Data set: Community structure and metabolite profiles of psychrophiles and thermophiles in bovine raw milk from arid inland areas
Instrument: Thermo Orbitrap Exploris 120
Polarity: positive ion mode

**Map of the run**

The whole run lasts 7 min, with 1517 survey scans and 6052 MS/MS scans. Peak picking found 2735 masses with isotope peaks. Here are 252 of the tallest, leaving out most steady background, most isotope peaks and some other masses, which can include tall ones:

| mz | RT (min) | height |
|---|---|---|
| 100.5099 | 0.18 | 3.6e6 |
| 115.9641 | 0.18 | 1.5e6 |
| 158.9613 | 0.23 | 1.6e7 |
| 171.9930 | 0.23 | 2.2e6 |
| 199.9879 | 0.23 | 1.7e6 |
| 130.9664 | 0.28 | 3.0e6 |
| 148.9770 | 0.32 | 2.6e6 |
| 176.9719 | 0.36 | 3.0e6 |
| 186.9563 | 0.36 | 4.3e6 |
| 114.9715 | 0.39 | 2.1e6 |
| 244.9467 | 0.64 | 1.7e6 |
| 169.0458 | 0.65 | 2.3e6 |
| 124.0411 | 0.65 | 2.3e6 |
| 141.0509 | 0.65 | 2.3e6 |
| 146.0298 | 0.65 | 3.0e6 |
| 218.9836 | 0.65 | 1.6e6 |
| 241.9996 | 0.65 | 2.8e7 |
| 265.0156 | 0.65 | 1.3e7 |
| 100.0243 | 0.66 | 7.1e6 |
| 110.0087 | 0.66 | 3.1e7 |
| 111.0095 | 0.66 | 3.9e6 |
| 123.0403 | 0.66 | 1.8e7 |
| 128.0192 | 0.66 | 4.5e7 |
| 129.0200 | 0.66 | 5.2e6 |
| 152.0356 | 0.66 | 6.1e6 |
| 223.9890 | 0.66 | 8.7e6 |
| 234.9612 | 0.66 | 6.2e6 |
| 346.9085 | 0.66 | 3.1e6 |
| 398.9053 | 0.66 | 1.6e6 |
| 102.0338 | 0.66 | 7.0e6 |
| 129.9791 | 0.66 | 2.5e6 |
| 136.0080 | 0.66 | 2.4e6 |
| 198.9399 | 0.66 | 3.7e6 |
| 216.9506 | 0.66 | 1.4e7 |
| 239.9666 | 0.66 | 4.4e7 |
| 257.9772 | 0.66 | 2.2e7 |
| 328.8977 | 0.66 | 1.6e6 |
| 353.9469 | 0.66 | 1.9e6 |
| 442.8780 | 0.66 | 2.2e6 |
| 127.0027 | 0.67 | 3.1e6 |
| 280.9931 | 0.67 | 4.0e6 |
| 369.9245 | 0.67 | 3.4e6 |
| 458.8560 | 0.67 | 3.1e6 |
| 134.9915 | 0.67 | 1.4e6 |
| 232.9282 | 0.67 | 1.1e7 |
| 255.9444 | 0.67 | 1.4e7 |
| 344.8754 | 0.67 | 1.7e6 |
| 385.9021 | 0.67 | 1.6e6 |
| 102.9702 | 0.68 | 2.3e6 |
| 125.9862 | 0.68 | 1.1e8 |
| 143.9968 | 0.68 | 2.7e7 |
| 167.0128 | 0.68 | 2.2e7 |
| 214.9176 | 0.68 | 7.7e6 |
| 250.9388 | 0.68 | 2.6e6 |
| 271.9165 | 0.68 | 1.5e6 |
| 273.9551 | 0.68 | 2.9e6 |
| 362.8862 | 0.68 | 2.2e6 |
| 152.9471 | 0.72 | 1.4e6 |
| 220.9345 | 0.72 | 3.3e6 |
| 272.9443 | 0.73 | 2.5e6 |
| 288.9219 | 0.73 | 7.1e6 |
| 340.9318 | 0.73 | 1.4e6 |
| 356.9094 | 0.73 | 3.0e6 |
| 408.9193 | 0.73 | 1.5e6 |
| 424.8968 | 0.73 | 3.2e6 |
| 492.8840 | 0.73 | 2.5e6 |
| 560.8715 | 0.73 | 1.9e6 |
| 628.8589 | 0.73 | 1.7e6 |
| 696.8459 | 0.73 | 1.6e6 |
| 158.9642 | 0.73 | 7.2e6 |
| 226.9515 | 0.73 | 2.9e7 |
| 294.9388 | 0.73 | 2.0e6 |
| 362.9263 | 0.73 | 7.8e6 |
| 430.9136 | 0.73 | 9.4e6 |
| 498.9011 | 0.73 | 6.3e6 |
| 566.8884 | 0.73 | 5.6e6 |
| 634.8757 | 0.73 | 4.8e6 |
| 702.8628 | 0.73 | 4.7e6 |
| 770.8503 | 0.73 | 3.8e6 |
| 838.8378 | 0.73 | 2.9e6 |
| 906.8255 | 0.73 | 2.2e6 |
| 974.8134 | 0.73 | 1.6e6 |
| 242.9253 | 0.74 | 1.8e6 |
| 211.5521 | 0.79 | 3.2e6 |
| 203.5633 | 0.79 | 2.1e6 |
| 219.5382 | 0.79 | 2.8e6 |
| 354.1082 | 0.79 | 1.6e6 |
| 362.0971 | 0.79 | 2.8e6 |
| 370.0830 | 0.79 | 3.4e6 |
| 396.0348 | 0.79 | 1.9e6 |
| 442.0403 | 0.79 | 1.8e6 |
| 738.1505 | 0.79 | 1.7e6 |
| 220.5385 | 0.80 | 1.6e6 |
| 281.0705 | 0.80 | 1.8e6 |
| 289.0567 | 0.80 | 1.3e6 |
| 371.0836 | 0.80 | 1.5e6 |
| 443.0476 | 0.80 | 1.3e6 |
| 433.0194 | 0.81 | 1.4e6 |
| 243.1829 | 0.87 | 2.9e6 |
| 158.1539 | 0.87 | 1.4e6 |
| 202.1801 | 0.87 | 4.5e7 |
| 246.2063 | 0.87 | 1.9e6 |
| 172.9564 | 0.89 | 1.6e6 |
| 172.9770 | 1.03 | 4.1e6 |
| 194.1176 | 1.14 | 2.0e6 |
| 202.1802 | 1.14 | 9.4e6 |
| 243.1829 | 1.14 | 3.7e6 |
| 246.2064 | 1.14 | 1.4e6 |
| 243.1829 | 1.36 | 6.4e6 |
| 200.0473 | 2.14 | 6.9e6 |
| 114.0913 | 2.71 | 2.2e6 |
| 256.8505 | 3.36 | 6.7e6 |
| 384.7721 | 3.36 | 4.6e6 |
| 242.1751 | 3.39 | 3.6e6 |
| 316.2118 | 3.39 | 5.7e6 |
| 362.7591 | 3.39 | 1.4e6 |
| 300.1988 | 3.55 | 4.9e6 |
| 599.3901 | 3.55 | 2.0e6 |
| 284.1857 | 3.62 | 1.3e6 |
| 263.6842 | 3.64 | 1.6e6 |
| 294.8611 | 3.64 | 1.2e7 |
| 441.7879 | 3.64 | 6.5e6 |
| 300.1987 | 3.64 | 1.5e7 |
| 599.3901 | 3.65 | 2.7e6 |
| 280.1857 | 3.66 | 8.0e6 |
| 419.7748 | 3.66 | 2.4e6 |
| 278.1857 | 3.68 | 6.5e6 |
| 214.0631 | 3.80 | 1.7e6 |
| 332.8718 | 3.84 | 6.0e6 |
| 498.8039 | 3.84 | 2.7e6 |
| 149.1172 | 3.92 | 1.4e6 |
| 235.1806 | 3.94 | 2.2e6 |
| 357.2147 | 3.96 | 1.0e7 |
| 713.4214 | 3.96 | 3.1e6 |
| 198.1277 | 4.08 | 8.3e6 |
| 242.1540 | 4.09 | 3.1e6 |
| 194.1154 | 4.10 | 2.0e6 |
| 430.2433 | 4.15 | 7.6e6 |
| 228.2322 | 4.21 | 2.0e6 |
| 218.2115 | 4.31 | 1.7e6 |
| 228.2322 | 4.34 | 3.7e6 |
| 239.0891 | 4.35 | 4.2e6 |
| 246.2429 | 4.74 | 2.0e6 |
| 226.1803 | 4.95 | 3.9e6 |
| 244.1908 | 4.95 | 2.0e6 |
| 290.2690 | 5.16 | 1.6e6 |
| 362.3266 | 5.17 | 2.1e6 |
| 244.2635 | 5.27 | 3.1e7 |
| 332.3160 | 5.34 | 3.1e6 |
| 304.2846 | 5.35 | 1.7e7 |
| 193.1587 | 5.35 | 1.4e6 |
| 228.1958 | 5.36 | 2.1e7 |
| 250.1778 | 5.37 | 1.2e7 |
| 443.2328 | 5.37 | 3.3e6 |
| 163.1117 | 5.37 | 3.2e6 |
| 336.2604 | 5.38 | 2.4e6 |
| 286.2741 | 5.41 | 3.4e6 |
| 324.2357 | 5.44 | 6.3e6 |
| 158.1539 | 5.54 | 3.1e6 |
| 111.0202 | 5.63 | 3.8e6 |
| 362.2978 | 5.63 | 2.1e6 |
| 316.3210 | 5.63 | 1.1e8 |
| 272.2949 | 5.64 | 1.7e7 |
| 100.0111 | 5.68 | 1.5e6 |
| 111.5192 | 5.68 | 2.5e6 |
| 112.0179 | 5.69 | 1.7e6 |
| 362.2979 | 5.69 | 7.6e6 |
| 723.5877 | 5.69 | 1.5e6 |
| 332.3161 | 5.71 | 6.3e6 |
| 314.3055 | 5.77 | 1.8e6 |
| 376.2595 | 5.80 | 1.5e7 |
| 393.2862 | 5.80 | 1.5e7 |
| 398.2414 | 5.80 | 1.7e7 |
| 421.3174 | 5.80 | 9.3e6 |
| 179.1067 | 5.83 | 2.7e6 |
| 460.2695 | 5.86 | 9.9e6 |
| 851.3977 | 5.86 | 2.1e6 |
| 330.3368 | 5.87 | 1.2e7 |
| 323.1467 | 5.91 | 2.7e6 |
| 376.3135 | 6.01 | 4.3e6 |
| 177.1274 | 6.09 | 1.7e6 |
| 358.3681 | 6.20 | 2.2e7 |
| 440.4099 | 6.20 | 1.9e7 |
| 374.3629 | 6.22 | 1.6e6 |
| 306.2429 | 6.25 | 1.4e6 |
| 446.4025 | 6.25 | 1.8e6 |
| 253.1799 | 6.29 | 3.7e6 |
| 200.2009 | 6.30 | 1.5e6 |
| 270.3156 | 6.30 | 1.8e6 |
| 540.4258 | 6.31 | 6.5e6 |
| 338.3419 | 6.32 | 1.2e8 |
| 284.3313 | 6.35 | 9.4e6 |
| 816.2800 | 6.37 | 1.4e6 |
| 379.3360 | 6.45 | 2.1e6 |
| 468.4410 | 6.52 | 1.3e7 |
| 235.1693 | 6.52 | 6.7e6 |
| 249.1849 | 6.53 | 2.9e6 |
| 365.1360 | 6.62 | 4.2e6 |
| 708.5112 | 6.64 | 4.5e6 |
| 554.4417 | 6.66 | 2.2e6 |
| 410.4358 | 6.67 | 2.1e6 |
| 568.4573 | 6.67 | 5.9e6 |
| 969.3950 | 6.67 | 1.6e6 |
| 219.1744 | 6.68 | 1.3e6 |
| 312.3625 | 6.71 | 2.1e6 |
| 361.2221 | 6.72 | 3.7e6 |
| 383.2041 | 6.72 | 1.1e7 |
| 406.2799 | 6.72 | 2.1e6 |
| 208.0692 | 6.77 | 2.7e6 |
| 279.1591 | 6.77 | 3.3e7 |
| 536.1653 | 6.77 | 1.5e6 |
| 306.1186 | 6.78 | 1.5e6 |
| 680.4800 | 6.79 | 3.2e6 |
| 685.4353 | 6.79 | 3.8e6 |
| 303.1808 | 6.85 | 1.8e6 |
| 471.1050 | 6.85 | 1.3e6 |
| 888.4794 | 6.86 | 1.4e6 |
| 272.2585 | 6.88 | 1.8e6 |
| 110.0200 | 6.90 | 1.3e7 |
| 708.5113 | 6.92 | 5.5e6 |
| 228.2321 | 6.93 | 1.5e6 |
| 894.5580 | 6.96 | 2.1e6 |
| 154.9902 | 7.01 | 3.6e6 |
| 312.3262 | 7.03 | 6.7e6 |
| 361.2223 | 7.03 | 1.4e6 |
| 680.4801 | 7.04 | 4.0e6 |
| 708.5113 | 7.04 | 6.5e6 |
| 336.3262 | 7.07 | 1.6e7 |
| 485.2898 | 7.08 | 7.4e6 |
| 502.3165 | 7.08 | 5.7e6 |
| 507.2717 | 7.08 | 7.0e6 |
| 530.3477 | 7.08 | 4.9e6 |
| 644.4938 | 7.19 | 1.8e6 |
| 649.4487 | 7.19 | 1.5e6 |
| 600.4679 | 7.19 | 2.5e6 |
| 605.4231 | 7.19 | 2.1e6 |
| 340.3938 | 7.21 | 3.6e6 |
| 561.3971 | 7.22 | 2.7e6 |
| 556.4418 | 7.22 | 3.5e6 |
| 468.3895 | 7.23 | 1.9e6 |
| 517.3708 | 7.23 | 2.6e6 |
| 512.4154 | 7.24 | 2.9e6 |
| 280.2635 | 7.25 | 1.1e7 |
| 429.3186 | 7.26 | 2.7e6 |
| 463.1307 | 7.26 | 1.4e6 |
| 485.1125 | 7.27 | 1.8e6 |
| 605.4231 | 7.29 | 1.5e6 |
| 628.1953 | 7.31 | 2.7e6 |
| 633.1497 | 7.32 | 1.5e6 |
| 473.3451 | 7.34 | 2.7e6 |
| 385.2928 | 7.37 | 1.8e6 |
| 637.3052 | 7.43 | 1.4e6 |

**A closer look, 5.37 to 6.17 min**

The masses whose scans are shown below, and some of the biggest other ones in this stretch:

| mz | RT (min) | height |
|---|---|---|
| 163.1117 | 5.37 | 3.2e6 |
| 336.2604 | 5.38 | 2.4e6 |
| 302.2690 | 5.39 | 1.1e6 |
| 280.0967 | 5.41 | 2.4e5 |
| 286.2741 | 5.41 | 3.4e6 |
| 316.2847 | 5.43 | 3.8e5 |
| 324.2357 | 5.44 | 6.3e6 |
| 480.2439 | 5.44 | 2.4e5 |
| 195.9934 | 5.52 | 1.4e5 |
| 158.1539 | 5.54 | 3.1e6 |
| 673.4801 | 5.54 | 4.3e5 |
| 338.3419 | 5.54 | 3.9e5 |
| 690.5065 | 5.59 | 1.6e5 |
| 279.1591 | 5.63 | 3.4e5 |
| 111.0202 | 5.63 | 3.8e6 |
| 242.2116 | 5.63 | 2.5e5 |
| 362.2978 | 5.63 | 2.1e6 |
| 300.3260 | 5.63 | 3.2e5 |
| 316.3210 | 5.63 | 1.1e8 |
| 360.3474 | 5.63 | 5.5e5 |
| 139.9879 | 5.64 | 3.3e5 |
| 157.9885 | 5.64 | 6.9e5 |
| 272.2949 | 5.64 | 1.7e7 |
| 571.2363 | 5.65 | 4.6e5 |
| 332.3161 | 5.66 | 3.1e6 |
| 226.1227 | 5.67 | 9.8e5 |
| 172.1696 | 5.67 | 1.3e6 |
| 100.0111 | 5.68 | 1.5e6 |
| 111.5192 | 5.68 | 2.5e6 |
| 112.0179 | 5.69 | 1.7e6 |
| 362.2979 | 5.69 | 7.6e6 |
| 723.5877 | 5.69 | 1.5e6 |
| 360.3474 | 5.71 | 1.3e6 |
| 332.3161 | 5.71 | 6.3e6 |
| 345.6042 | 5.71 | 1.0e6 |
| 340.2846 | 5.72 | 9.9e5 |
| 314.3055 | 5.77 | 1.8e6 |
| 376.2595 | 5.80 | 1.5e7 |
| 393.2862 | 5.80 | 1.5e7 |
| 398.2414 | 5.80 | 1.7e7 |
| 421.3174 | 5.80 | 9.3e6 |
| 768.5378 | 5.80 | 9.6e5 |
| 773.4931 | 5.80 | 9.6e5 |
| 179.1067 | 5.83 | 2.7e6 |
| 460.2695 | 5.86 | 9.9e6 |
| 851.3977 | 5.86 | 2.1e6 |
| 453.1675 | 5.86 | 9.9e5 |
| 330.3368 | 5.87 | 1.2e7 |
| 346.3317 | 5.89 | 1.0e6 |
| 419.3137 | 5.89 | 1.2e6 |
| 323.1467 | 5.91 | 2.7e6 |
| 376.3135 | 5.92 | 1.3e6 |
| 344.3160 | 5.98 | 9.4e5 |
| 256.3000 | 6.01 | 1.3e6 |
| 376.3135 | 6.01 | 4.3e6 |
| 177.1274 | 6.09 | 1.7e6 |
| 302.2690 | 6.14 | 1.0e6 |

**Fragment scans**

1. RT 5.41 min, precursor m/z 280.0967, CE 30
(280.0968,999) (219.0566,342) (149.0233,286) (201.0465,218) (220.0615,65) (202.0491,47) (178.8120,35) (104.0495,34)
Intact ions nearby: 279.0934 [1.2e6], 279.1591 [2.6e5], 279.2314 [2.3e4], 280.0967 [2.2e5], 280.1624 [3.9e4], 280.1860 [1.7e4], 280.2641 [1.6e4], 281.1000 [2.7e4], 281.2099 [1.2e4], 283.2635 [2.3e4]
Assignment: Ion formula C18H16OP+; adduct and structure open. What was isolated is the M+1 isotope of that ion.

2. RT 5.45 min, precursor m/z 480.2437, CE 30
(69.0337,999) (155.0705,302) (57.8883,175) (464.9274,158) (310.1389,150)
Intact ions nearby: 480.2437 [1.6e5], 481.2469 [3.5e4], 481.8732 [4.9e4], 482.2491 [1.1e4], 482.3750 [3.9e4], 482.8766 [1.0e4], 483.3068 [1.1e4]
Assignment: Peaks explained: 155.0705 C8H11O3+, 69.0337 C4H5O+. Best ion formula, uncertain: C21H38NO11+. Confidence 0.71.

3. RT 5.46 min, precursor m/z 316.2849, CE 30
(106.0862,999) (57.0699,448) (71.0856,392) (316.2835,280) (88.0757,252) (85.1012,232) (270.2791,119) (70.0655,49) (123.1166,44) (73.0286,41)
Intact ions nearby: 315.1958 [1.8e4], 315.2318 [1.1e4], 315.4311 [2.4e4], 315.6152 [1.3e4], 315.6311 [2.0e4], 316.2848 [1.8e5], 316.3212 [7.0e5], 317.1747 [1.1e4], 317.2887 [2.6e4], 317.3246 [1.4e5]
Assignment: Ion formula C18H38NO3+; adduct and structure open. Confidence 1.00.
Ranked candidates for C18H37NO3 [M+H]+:
  N,N-bis(2-hydroxyethyl)tetradecanamide, CCCCCCCCCCCCCC(=O)N(CCO)CCO (0.25)
  not listed (0.75)

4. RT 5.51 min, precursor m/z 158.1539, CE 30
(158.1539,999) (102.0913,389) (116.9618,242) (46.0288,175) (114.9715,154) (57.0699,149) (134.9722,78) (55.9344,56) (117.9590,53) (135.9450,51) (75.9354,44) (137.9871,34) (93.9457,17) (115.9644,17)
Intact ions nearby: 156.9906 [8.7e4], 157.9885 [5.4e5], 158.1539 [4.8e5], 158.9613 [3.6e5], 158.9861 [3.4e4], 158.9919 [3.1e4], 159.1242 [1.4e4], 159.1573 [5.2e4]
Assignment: Peaks explained: 102.0913 C5H12NO+, 57.0699 C4H9+, 46.0288 CH4NO+. Ion formula C9H20NO+; adduct and structure open. Confidence 0.97.

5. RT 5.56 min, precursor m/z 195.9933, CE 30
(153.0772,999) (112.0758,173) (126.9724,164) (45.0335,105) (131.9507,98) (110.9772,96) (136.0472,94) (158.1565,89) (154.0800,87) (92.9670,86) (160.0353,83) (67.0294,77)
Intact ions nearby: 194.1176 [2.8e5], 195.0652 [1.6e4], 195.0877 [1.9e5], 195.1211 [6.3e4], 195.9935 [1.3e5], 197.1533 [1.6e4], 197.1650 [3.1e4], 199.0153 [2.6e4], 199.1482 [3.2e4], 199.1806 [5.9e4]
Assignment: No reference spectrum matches. No formula scored well.

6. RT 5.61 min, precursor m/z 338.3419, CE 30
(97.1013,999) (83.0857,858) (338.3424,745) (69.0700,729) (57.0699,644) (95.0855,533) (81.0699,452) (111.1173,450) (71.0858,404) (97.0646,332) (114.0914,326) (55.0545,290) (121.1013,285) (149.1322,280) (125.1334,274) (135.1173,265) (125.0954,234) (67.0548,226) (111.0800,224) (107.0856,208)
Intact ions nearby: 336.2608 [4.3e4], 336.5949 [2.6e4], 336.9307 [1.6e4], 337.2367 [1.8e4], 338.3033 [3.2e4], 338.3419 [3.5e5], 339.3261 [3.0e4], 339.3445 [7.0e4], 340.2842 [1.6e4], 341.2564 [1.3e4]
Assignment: Fragments: 97.1013 C7H13+, 83.0857 C6H11+, 69.0700 C5H9+, 57.0699 C4H9+. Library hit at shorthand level: FA 22:1 amide | C22H43NO | [M+H]+. The chain is known only by its carbons and double bonds. Belongs to fatty acid amide.

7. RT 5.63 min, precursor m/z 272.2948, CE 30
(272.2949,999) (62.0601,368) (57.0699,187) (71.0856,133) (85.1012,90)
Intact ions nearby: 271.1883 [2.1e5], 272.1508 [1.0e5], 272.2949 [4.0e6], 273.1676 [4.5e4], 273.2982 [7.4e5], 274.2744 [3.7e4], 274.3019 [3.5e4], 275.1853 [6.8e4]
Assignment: Fragment formulas: 62.0601 C2H8NO+, 57.0699 C4H9+. Likely formula C17H37NO ([M+H]+, ion C17H38NO+). Confidence 0.99.
Ranked candidates for C17H37NO [M+H]+:
  CCCCCCCCCCCCCC(C)NCCO (in silico) (0.12)
  2-pentadecoxyethanamine, CCCCCCCCCCCCCCCOCCN (0.10)
  not listed (0.78)

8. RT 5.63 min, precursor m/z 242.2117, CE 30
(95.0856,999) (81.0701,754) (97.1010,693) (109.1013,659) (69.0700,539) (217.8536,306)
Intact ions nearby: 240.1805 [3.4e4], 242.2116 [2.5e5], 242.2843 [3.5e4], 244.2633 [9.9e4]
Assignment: Fragment formulas: 109.1013 C8H13+, 97.1010 C7H13+, 95.0856 C7H11+, 81.0701 C6H9+, 69.0700 C5H9+. Ion formula C14H28NO2+; adduct and structure open. Confidence 1.00.

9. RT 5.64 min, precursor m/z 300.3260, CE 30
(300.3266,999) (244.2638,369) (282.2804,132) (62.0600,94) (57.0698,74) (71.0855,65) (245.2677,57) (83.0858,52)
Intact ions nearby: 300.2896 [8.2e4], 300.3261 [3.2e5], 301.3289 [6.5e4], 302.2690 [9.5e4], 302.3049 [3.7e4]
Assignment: Fragment formulas: 244.2638 C15H34NO+, 62.0600 C2H8NO+, 57.0698 C4H9+. Best ion formula, uncertain: C19H42NO+. Confidence 0.77.

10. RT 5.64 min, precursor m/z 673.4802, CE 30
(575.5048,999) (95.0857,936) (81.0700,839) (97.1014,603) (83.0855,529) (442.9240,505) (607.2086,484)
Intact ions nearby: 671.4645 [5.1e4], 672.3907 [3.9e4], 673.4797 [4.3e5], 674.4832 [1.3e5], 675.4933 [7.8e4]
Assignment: Assigned ions: 575.5048 C37H67O4+, 97.1014 C7H13+, 95.0857 C7H11+, 81.0700 C6H9+. Likely formula C37H69O8P ([M+H]+, ion C37H70O8P+). Confidence 0.91. Class: Glycerophospholipids.

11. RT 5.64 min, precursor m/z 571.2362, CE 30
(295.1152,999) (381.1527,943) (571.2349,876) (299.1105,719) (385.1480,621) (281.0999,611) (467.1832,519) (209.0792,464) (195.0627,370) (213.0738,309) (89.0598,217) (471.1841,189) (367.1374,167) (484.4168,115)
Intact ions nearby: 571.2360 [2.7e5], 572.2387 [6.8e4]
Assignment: Assigned ions: 385.1480 C16H26NaO9+, 381.1527 C17H26NaO8+, 299.1105 C12H20NaO7+, 295.1152 C13H20NaO6+. Likely formula C25H40O13 ([M+Na]+, ion C25H40NaO13+). Confidence 0.99. Class: Carboxylic acids and derivatives.
Ranked candidates for C25H40O13 [M+Na]+:
  COC(=O)CC(C)OC(=O)CC(C)OC(=O)CC(C)OC(=O)CC(C)OC(=O)CC(C)OC(=O)CC(C)O (in silico) (0.18)
  CCC(O)C(=O)OC(CC)C(=O)OC(CC)C(=O)OC(CC)C(=O)OC(CC)C(=O)OC(CC)C(=O)OC (0.04)
  not listed (0.78)

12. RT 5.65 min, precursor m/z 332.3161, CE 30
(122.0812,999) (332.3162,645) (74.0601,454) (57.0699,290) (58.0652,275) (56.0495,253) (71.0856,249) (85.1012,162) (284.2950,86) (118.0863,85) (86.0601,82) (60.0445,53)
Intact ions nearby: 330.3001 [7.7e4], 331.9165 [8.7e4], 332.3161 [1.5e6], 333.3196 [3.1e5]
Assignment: Fragment formulas: 122.0812 C4H12NO3+, 74.0601 C3H8NO+, 58.0652 C3H8N+, 57.0699 C4H9+. Ion formula C19H42NO3+; adduct and structure open. Confidence 0.95. Class: Organonitrogen compounds.

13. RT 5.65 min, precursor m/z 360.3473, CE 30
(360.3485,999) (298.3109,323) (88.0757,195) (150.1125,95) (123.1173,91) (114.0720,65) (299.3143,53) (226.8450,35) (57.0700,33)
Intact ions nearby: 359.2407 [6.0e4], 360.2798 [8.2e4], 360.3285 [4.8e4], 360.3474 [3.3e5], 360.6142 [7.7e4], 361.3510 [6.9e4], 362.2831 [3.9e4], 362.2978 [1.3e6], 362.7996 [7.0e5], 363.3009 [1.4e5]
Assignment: Ion formula C21H46NO3+; adduct and structure open. Confidence 0.97.

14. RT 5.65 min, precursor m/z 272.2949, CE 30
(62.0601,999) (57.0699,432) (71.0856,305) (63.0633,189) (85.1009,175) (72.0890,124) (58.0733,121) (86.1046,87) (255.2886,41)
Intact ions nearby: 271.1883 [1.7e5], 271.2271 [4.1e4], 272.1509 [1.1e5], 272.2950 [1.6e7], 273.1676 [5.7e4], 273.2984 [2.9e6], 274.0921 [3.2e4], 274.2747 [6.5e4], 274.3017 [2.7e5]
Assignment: Peaks explained: 85.1009 C6H13+, 71.0856 C5H11+, 62.0601 C2H8NO+, 57.0699 C4H9+. Likely formula C17H37NO ([M+H]+, ion C17H38NO+). Confidence 0.95.

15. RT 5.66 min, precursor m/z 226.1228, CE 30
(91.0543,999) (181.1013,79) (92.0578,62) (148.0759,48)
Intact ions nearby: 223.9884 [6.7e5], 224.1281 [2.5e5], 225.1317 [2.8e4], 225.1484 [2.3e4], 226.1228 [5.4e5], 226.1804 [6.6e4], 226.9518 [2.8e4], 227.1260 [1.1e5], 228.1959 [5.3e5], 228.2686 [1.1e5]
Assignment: Fragment formulas: 181.1013 C14H13+, 91.0543 C7H7+. Ion formula C15H16NO+; adduct and structure open. Confidence 1.00.

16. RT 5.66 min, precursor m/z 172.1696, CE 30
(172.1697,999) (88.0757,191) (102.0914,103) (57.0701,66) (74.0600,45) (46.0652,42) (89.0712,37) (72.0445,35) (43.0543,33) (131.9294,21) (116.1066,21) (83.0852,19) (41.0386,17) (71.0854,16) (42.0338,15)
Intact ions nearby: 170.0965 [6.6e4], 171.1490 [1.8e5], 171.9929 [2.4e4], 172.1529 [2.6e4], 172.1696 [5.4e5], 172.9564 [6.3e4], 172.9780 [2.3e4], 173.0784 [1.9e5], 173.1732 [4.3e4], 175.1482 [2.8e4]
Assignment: Peaks explained: 102.0914 C5H12NO+, 88.0757 C4H10NO+, 57.0701 C4H9+. Likely formula C10H21NO ([M+H]+, ion C10H22NO+). Confidence 0.99.
Ranked candidates for C10H21NO [M+H]+:
  Decanamide, CCCCCCCCCC(N)=O (0.35)
  not listed (0.65)

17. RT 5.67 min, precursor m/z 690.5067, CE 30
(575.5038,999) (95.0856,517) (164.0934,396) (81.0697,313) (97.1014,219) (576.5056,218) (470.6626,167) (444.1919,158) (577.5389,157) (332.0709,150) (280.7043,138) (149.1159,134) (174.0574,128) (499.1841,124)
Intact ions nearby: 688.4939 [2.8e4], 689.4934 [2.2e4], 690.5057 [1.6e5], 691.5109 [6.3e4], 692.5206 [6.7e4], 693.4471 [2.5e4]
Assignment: Assigned product ions: 97.1014 C7H13+, 95.0856 C7H11+, 81.0697 C6H9+. Ion formula C37H73NO8P+; adduct and structure open. Confidence 1.00. Class: Glycerophospholipids.

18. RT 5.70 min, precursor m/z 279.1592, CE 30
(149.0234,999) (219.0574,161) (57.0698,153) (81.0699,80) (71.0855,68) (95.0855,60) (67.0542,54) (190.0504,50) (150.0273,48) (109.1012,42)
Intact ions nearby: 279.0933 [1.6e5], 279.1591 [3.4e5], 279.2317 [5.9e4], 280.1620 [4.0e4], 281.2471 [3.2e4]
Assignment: Assigned ions: 149.0234 C8H5O3+, 81.0699 C6H9+, 57.0698 C4H9+. [M+H]+ of C16H22O4. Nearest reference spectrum Dibutyl phthalate, CCCCOC(=O)c1ccccc1C(=O)OCCCC; the fit is partial, so an isomer is as likely. Alternative with the same formula: Diisobutyl phthalate (CC(C)COC(=O)c1ccccc1C(=O)OCC(C)C). Belongs to Benzene and substituted derivatives.

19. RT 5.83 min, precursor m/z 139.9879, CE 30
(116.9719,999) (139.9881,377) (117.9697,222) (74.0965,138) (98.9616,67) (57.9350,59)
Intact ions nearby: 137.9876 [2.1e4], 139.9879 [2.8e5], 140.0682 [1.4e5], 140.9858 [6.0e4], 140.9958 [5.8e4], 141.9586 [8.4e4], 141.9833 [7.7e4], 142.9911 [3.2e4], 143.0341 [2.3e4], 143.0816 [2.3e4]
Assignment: Reads as inorganic or metal-containing ion. A better scan would help confirm this. Confidence 0.78.

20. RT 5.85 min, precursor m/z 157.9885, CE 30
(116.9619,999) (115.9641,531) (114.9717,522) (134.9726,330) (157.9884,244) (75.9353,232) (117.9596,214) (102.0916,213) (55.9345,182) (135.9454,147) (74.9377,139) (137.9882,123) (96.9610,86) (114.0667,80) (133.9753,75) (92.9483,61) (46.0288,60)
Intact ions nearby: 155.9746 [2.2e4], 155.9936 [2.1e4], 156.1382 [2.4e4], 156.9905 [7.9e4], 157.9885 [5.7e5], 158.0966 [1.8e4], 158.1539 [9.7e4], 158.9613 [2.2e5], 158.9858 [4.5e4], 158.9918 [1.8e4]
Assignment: Reads as inorganic or metal-containing ion. Confidence 0.80.

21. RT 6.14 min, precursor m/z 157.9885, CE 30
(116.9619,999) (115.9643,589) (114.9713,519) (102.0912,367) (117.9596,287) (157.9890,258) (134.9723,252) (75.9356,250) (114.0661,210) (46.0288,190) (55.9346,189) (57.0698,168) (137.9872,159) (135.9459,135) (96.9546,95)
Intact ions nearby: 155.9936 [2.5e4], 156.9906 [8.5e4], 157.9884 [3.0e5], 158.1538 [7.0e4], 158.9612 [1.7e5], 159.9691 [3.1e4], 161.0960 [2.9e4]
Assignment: Reads as inorganic or metal-containing ion. Confidence 0.80.

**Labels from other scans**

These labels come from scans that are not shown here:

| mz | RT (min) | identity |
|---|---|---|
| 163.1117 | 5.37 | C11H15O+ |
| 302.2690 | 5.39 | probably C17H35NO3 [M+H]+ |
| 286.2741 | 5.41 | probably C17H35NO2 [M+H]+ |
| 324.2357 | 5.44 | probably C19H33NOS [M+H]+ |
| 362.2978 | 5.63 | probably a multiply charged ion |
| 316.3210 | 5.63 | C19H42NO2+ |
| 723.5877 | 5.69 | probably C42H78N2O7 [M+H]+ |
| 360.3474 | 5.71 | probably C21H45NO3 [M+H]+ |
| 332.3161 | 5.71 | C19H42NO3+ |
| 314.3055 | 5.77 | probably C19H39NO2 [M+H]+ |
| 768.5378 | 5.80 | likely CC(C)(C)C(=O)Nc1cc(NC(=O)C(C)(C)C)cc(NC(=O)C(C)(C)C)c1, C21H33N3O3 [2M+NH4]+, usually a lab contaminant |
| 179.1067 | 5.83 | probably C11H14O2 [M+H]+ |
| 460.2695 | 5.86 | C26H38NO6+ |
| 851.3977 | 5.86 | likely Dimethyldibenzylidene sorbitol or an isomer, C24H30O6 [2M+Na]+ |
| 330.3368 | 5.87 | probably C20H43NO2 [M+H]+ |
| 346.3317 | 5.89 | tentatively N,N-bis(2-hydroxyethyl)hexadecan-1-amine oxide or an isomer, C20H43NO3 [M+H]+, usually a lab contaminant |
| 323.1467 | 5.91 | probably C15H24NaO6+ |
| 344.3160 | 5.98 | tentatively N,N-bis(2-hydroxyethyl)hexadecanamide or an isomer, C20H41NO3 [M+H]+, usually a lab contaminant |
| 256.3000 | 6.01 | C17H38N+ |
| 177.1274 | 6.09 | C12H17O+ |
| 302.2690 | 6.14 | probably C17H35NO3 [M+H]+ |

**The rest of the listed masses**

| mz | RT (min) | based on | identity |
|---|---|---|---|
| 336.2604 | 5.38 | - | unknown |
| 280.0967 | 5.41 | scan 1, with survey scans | probably an isotope peak of 279.0934 |
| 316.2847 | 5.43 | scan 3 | C18H38NO3+ |
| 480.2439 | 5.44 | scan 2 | tentatively C21H38NO11+ |
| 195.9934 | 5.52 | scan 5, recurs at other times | unknown (perhaps background, or a peak's tail) |
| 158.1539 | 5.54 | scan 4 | C9H20NO+ |
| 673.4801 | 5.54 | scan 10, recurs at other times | probably C37H69O8P [M+H]+ (perhaps background, or a peak's tail) |
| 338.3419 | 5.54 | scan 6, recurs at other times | putatively FA 22:1 amide, C22H43NO [M+H]+, usually a lab contaminant (perhaps background, or a peak's tail) |
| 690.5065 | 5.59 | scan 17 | C37H73NO8P+ |
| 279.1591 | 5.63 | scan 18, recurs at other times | tentatively Dibutyl phthalate or an isomer, C16H22O4 [M+H]+, usually a lab contaminant (perhaps background, or a peak's tail) |
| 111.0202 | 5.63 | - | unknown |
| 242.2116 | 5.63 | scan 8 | C14H28NO2+ |
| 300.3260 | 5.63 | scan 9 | tentatively C19H42NO+ |
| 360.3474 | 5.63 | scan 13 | C21H46NO3+ |
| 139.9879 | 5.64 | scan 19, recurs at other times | probably an inorganic or metal-containing ion (perhaps background, or a peak's tail) |
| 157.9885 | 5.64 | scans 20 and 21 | probably an inorganic or metal-containing ion |
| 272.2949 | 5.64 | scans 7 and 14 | probably C17H37NO [M+H]+ |
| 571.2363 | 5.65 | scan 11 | probably C25H40O13 [M+Na]+ |
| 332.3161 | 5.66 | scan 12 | C19H42NO3+ |
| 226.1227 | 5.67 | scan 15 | C15H16NO+ |
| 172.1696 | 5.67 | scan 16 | probably C10H21NO [M+H]+ |
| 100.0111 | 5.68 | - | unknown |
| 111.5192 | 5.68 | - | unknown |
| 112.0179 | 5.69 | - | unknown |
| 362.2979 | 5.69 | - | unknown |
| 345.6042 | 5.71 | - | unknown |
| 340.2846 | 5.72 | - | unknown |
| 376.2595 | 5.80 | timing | probably [M+H]+ of the molecule that gives 768.5378 (C21H33N3O3), usually a lab contaminant |
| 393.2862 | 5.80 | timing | probably [M+NH4]+ of the molecule that gives 768.5378 (C21H33N3O3), usually a lab contaminant |
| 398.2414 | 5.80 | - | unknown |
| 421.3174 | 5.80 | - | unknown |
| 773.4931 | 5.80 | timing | probably [2M+Na]+ of the molecule that gives 768.5378 (C21H33N3O3), usually a lab contaminant |
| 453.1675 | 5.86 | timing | probably [M+K]+ of the molecule that gives 851.3977 (likely Dimethyldibenzylidene sorbitol or an isomer) |
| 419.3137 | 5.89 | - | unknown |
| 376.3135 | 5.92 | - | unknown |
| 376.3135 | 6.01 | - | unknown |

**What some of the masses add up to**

- At 5.80 min, 4 masses probably come from one molecule, likely CC(C)(C)C(=O)Nc1cc(NC(=O)C(C)(C)C)cc(NC(=O)C(C)(C)C)c1 (C21H33N3O3), usually a lab contaminant: 768.5378 [2M+NH4]+, 376.2595 [M+H]+, 393.2862 [M+NH4]+ and 773.4931 [2M+Na]+.
- At 5.86 min, 2 masses probably come from one molecule, likely Dimethyldibenzylidene sorbitol or an isomer (C24H30O6): 851.3977 [2M+Na]+ and 453.1675 [M+K]+.